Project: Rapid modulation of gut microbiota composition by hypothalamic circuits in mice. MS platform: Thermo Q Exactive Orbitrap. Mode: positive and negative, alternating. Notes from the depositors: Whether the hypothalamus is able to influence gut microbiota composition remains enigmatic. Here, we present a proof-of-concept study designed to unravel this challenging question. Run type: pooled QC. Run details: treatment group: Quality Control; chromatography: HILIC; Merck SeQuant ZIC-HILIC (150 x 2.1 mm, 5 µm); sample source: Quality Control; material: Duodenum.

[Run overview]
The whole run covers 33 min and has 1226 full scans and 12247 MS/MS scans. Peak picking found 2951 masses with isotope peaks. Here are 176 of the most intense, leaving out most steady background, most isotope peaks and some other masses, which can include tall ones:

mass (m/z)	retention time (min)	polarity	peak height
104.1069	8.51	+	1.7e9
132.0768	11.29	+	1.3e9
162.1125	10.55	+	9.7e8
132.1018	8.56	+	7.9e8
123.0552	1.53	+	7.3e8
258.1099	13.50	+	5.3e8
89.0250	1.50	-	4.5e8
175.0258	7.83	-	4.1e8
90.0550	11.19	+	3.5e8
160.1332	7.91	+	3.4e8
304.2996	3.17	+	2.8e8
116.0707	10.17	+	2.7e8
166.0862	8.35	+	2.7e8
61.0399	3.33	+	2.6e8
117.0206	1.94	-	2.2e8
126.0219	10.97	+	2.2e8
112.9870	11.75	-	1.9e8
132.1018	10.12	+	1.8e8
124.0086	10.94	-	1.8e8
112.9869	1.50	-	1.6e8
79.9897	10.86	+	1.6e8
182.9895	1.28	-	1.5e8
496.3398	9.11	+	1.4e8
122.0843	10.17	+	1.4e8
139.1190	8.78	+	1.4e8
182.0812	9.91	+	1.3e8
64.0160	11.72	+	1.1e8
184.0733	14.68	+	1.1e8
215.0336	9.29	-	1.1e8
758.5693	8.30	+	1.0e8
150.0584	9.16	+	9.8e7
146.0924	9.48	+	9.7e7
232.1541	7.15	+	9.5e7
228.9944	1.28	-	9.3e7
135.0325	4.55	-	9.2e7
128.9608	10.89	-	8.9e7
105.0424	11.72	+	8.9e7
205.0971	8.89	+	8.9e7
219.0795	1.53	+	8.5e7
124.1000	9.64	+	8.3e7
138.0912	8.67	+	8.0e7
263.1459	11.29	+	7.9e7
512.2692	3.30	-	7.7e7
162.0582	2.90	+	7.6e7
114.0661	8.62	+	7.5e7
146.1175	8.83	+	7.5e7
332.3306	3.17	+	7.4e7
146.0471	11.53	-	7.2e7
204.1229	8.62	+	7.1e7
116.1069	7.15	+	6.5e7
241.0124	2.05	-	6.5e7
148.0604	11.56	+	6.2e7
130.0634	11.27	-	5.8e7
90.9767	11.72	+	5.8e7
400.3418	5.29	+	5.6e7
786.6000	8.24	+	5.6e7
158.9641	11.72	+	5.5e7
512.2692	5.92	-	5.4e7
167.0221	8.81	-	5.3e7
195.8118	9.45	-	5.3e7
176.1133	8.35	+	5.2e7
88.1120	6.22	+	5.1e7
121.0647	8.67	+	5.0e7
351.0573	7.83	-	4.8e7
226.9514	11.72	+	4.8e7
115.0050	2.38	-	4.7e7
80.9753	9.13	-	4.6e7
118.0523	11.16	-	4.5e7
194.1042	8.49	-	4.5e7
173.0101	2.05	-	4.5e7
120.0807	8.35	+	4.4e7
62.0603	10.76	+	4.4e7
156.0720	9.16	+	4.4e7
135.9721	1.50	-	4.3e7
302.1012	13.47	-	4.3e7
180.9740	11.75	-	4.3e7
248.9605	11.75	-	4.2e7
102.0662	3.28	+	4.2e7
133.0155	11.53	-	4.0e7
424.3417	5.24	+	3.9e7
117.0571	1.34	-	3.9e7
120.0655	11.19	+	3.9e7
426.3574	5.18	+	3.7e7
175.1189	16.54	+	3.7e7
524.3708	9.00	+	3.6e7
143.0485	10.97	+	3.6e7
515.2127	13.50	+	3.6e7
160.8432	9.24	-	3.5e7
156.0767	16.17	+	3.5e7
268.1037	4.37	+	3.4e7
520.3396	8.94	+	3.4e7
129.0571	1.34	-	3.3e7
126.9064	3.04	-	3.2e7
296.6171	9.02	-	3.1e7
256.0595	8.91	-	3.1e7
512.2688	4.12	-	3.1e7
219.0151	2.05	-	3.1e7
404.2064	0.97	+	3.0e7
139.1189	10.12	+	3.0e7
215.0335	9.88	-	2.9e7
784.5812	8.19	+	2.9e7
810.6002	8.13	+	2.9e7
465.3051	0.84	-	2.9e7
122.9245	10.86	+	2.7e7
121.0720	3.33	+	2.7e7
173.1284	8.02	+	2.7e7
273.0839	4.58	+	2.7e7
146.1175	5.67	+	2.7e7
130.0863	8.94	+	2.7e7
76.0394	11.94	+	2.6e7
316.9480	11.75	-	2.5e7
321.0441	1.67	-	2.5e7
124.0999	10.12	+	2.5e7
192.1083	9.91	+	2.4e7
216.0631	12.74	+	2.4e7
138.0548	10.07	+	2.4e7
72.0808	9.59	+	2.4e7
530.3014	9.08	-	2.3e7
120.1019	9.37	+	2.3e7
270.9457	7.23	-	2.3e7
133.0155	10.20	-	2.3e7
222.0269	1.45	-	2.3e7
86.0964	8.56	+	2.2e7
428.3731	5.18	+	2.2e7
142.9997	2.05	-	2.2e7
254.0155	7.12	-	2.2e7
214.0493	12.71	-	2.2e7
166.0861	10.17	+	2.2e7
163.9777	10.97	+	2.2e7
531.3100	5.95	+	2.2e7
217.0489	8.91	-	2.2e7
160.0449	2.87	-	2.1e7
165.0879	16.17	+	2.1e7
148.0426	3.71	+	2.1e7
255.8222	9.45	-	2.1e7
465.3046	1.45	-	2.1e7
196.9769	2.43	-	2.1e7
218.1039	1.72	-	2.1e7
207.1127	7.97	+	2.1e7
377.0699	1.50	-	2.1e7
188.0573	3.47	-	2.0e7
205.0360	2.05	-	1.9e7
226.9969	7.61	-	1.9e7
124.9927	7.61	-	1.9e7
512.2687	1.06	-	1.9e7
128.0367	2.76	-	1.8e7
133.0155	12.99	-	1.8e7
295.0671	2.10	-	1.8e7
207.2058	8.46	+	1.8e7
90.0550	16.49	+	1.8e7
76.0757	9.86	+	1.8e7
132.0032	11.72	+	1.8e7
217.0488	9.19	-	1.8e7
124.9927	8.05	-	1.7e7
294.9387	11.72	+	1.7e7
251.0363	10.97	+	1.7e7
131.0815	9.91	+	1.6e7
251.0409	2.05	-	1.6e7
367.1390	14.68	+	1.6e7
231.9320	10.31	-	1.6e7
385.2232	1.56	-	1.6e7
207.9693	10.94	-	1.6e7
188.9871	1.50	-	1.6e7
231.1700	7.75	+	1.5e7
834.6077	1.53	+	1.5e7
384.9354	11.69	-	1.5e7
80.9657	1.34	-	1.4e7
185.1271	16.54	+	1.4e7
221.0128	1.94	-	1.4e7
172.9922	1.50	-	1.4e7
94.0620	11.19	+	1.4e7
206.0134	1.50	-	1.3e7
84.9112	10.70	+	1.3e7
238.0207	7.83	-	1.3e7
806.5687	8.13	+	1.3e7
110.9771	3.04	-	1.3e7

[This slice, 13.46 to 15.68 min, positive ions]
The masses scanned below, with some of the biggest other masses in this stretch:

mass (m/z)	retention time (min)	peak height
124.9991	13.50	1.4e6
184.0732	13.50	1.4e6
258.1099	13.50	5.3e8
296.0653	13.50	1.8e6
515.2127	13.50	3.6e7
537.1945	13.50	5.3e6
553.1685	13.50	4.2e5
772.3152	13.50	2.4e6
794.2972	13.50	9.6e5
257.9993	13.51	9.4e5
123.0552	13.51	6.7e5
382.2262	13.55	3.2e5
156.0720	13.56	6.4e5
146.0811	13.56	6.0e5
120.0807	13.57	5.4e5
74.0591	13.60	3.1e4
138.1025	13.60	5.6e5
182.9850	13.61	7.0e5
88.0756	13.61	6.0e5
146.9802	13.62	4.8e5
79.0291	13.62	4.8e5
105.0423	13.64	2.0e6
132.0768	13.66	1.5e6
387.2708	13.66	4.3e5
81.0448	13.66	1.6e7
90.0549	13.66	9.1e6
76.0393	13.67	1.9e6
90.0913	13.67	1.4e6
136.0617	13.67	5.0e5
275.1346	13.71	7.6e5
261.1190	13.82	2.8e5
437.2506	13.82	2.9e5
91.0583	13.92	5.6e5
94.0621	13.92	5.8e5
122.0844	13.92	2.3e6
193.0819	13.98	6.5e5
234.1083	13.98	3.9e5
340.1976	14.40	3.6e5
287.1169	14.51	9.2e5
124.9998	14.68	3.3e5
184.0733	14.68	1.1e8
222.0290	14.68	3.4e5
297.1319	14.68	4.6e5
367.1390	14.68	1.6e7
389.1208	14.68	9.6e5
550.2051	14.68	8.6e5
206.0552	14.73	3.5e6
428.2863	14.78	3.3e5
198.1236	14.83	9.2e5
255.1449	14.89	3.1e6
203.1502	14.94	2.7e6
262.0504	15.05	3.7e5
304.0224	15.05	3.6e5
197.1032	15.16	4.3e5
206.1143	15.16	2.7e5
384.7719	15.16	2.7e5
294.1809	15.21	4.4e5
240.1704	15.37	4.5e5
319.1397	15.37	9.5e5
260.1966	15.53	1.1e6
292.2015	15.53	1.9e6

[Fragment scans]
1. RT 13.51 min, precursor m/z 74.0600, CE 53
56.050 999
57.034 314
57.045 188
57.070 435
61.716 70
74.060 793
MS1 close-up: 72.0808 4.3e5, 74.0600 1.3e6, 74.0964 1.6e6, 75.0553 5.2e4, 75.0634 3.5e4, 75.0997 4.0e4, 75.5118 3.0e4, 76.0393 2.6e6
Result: [M+H]+ of C3H7NO; best candidate, uncertain: Aminoacetone, CC(=O)CN. Estimated probability 0.50. The spectrum may be mixed.
Peaks:
- 56.050 = C3H6N+ (H2O lost)
- 57.034 = C3H5O+ (NH3 lost)
- 74.060 = C3H8NO+ (precursor)
Candidates for C3H7NO [M+H]+, with the chance of each:
- Aminoacetone, CC(=O)CN (0.50)
- not listed (0.50)

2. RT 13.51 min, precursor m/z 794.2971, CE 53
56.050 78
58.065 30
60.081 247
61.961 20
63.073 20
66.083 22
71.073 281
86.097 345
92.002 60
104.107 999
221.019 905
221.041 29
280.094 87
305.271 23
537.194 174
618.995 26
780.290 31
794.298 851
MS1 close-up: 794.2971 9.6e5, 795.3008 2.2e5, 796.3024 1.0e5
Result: By mass alone: 104.107 C5H14NO+, 86.097 C5H12N+, 60.081 C3H10N+, 56.050 C3H6N+. Commonly read as 104.107 (choline), 86.097 (leucine or isoleucine immonium), though other structures fit.

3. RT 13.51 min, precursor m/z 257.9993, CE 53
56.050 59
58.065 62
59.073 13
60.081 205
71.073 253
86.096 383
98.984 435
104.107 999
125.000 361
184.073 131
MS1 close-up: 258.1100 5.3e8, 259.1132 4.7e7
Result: By mass alone: 56.050 C3H6N+. The spectrum may be mixed.

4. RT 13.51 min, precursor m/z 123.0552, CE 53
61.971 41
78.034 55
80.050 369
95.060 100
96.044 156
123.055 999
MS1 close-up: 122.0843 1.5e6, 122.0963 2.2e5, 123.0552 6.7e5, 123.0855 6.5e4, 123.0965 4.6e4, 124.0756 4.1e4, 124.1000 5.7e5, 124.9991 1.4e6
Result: [M+H]+ of C6H6N2O; a weak lead is Nicotinamide, NC(=O)c1cccnc1 or something close to it. Estimated probability 0.60.
Peaks:
- 78.034 = C5H4N+ (CH3NO lost)
- 80.050 = C5H6N+ (HNCO lost)
- 95.060 = C5H7N2+ (CO lost)
- 96.044 = C5H6NO+ (HCN lost)
- 123.055 = C6H7N2O+ (precursor)
Candidates for C6H6N2O [M+H]+, with the chance of each:
- Nicotinamide, NC(=O)c1cccnc1 (0.45)
- Isonicotinamide, NC(=O)c1ccncc1 (0.04)
- not listed (0.51)

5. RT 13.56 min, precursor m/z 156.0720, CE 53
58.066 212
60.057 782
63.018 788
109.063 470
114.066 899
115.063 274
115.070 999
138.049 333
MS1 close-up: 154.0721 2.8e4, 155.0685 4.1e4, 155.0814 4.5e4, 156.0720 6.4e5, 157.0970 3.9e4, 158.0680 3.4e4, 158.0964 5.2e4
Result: Unknown.

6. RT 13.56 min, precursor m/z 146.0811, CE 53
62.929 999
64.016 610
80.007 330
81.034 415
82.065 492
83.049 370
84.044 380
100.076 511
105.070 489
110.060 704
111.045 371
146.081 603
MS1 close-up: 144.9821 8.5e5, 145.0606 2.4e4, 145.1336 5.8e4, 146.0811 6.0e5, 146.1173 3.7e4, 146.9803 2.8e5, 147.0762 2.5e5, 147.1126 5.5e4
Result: The ion is C6H12NO3+. Estimated probability 0.95.
Peaks:
- 81.034 = C5H5O+
- 82.065 = C5H8N+ (CH2O2 + H2O lost)
- 83.049 = C5H7O+ (CH5NO2 lost)
- 84.044 = C4H6NO+ (C2H6O2 lost)
- 100.076 = C5H10NO+ (CH2O2 lost)
- 110.060 = C6H8NO+ (2 H2O lost)
- 111.045 = C6H7O2+ (H2O + NH3 lost)
- 146.081 = C6H12NO3+ (precursor)
Candidates, with the chance of each:
- 6-aminocyclohex-4-ene-1,2,3-triol, NC1C=CC(O)C(O)C1O as [M+H]+ (0.12)
- 4-aminocyclohexane-1,2,3,5-tetrol, NC1C(O)CC(O)C(O)C1O as [M+H-H2O]+ (0.04)
- not listed (0.84)

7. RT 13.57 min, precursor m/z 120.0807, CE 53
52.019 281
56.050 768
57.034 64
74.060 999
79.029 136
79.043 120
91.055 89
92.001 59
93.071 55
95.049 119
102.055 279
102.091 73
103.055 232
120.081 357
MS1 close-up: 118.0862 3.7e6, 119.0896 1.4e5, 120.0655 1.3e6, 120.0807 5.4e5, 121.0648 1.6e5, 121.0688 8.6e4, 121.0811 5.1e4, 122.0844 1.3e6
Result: The ion is C8H10N+. Possibly formed in the source. The spectrum may be mixed.

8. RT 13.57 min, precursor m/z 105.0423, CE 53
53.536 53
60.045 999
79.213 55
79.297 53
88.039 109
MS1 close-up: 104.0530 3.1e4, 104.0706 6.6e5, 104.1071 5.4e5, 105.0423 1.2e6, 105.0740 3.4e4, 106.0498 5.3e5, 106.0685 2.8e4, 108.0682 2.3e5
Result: Ion formula probably C4H6N2Na+. A better scan would help confirm this. Some main peaks are unassigned, so the spectrum may be mixed.

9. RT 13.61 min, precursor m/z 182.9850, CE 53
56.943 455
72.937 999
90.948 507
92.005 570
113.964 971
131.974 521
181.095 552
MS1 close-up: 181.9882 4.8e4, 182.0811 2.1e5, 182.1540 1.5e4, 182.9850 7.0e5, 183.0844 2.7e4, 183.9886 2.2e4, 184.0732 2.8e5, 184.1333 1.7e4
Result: Likely inorganic or metal-containing ion. Estimated probability 0.80.

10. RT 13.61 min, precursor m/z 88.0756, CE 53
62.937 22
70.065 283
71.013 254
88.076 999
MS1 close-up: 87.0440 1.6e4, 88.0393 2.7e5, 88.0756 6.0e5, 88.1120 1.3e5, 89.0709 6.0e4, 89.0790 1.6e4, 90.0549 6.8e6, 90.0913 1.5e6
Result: C4H10NO+; most likely C4H9NO as [M+H]+. No structure assigned. Estimated probability 0.78.
Peaks:
- 70.065 = C4H8N+ (H2O lost)
- 88.076 = C4H10NO+ (precursor)
Candidates for C4H9NO [M+H]+, with the chance of each:
- 2-(1-Aziridinyl)ethanol, OCCN1CC1 (0.33)
- 2-aminobut-3-en-2-ol, C=CC(C)(N)O (0.07)
- (1-methylaziridin-2-yl)methanol, CN1CC1CO (0.05)
- not listed (0.55)

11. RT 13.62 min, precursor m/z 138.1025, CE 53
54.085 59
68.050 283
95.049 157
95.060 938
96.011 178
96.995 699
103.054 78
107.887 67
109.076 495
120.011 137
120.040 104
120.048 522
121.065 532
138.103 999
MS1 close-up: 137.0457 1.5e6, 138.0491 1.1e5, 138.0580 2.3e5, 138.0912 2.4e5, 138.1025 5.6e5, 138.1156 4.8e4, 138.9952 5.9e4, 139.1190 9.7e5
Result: C7H12N3+; most likely C7H11N3 as [M+H]+. No structure assigned. The spectrum may be mixed.

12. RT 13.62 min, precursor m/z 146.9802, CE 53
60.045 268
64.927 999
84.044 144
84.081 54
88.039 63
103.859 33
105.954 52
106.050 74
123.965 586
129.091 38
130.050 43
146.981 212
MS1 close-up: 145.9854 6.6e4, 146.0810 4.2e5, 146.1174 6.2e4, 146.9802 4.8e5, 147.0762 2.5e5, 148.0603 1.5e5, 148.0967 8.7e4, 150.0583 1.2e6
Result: Likely inorganic or metal-containing ion. Estimated probability 0.80.

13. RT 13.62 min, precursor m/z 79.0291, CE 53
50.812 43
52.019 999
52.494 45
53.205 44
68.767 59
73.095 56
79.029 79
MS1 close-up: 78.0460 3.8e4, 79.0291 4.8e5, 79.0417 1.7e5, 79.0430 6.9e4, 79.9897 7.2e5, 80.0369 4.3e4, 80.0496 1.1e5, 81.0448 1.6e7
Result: C4H3N2+; most likely C4H2N2 as [M+H]+. No structure assigned. A better scan would help confirm this. Estimated probability 0.78.
Peaks:
- 52.019 = C3H2N+ (HCN lost)
- 79.029 = C4H3N2+ (precursor)

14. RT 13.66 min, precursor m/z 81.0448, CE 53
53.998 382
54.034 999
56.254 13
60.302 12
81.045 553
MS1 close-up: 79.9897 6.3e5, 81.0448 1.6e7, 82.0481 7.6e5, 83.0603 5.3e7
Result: C4H5N2+; most likely C4H4N2 as [M+H]+. No structure assigned. Estimated probability 0.88.
Peaks:
- 54.034 = C3H4N+ (HCN lost)
- 81.045 = C4H5N2+ (precursor)
Candidates for C4H4N2 [M+H]+, with the chance of each:
- Pyrimidine, c1cncnc1 (0.29)
- Pyridazine, c1ccnnc1 (0.07)
- Pyrazine, c1cnccn1 (0.07)
- not listed (0.57)

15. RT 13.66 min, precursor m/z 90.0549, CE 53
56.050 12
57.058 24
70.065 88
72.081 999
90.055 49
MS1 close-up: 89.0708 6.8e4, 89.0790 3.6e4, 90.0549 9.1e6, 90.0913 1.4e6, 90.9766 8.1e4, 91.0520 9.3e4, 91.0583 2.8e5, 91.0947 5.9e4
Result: The ion is C3H8NO2+. Some main peaks are unassigned, so the spectrum may be mixed.

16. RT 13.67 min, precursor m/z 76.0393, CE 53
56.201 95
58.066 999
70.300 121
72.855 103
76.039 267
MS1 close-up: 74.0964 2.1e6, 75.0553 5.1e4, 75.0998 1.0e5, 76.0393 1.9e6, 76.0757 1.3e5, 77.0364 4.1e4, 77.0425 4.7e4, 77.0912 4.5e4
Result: The ion is C2H6NO2+. A better scan would help confirm this. Some main peaks are unassigned, so the spectrum may be mixed.

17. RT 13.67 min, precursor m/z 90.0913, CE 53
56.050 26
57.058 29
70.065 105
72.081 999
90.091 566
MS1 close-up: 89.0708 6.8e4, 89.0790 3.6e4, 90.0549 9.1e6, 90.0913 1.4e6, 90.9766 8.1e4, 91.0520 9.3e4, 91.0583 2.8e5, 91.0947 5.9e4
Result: [M+H]+ of C4H11NO, probably Dimethylethanolamine, CN(C)CCO. Estimated probability 0.77. Class: Organonitrogen compounds. The spectrum may be mixed.
Peaks:
- 72.081 = C4H10N+ (H2O lost)
- 90.091 = C4H12NO+ (precursor)
Candidates for C4H11NO [M+H]+, with the chance of each:
- Dimethylethanolamine, CN(C)CCO (0.77)
- not listed (0.23)

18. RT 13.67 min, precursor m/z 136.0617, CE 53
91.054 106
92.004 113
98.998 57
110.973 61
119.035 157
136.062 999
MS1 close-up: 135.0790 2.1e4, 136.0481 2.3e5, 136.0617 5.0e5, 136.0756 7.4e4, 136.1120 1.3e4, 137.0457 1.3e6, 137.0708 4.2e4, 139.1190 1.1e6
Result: The ion is C5H6N5+.

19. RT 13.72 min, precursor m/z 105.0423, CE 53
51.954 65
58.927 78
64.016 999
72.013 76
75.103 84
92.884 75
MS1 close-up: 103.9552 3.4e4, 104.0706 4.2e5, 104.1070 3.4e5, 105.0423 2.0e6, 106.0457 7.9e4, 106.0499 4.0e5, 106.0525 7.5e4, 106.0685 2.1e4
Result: Ion formula probably C4H6N2Na+. Estimated probability 0.71.
Peaks:
- 64.016 = C2H3NNa+ (C2H3N lost)

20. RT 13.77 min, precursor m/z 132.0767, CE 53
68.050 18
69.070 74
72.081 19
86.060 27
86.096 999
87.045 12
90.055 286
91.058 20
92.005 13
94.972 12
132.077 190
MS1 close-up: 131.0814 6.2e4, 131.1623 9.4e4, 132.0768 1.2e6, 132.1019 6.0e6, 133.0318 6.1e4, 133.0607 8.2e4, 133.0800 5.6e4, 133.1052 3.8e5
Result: The ion is C4H10N3O2+. Some main peaks are unassigned, so the spectrum may be mixed. The spectrum may be mixed.

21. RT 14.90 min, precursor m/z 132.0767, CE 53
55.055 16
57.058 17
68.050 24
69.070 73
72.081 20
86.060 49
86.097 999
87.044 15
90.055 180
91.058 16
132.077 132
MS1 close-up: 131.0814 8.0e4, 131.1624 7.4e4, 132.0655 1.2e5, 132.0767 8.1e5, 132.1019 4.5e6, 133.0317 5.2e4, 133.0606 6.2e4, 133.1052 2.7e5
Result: The ion is C4H10N3O2+. Some main peaks are unassigned, so the spectrum may be mixed. The spectrum may be mixed.

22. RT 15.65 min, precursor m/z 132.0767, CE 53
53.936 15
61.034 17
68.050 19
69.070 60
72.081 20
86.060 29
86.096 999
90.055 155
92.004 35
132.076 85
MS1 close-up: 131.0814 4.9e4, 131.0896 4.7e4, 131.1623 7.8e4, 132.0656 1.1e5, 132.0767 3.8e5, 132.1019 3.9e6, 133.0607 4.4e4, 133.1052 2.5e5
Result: The ion is C4H10N3O2+. Some main peaks are unassigned, so the spectrum may be mixed. The spectrum may be mixed.

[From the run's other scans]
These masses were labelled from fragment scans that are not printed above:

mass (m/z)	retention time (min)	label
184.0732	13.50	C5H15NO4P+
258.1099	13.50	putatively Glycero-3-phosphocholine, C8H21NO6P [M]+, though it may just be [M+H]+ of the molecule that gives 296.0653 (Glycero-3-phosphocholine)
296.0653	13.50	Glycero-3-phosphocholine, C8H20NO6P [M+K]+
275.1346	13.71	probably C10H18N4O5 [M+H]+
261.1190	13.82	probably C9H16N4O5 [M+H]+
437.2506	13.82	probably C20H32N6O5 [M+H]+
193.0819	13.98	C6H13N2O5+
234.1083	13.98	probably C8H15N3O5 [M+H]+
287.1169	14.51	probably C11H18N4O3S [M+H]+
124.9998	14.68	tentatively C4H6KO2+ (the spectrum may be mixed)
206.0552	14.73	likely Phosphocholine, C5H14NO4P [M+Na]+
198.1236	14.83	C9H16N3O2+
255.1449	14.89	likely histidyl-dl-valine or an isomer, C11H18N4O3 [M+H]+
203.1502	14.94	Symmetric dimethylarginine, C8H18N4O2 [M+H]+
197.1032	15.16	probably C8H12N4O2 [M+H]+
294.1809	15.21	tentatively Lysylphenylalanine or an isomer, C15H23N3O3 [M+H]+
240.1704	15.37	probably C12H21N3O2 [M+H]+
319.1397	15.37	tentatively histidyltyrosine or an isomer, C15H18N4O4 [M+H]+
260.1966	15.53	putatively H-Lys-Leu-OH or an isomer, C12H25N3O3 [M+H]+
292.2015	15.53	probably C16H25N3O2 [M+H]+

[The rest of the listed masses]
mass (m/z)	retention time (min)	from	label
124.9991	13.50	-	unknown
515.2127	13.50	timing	probably [2M+H]+ of the molecule that gives 296.0653 (Glycero-3-phosphocholine)
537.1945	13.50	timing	probably [2M+Na]+ of the molecule that gives 296.0653 (Glycero-3-phosphocholine)
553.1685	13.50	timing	probably [2M+K]+ of the molecule that gives 296.0653 (Glycero-3-phosphocholine)
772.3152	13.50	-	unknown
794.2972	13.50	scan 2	unknown
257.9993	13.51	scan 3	unknown
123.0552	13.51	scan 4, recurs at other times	tentatively Nicotinamide or an isomer, C6H6N2O [M+H]+ (perhaps background, or a peak's tail)
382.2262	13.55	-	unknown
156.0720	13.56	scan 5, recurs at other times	unknown (perhaps background, or a peak's tail)
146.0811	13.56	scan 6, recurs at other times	C6H12NO3+ (perhaps background, or a peak's tail)
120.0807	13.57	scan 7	probably C8H10N+ (the spectrum may be mixed)
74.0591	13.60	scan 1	tentatively Aminoacetone, C3H7NO [M+H]+ (the spectrum may be mixed)
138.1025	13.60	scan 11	probably C7H11N3 [M+H]+ (the spectrum may be mixed)
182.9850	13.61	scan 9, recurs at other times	probably an inorganic or metal-containing ion (perhaps background, or a peak's tail)
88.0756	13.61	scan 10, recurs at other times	probably C4H9NO [M+H]+ (perhaps background, or a peak's tail)
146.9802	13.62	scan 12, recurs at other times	probably an inorganic or metal-containing ion (perhaps background, or a peak's tail)
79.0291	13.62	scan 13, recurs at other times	probably C4H2N2 [M+H]+ (perhaps background, or a peak's tail)
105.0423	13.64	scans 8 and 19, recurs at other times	tentatively C4H6N2Na+ (the spectrum may be mixed) (perhaps background, or a peak's tail)
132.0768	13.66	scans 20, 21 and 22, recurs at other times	probably C4H10N3O2+ (the spectrum may be mixed) (perhaps background, or a peak's tail)
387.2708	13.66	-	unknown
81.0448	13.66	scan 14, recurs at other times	probably C4H4N2 [M+H]+ (perhaps background, or a peak's tail)
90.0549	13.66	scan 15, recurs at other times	probably C3H8NO2+ (the spectrum may be mixed) (perhaps background, or a peak's tail)
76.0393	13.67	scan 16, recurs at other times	probably C2H6NO2+ (the spectrum may be mixed) (perhaps background, or a peak's tail)
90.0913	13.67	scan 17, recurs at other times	likely Dimethylethanolamine, C4H11NO [M+H]+ (the spectrum may be mixed) (perhaps background, or a peak's tail)
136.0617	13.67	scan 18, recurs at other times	probably C5H6N5+ (perhaps background, or a peak's tail)
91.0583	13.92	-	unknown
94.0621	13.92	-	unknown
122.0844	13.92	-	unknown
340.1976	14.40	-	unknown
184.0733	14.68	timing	probably [M+H]+ of the molecule that gives 206.0552 (likely Phosphocholine)
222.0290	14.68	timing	probably [M+K]+ of the molecule that gives 206.0552 (likely Phosphocholine)
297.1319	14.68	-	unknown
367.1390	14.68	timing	probably [2M+H]+ of the molecule that gives 206.0552 (likely Phosphocholine)
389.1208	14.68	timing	probably [2M+Na]+ of the molecule that gives 206.0552 (likely Phosphocholine)
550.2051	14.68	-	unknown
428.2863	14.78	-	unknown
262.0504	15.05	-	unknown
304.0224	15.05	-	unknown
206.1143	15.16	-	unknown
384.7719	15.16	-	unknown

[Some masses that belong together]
- At 13.50 min, 4 masses probably come from one molecule, Glycero-3-phosphocholine (C8H20NO6P): 296.0653 [M+K]+, 515.2127 [2M+H]+, 537.1945 [2M+Na]+ and 553.1685 [2M+K]+.
- At 14.73 min, 5 masses probably come from one molecule, likely Phosphocholine (C5H14NO4P): 206.0552 [M+Na]+, 184.0733 [M+H]+, 222.0290 [M+K]+, 367.1390 [2M+H]+ and 389.1208 [2M+Na]+.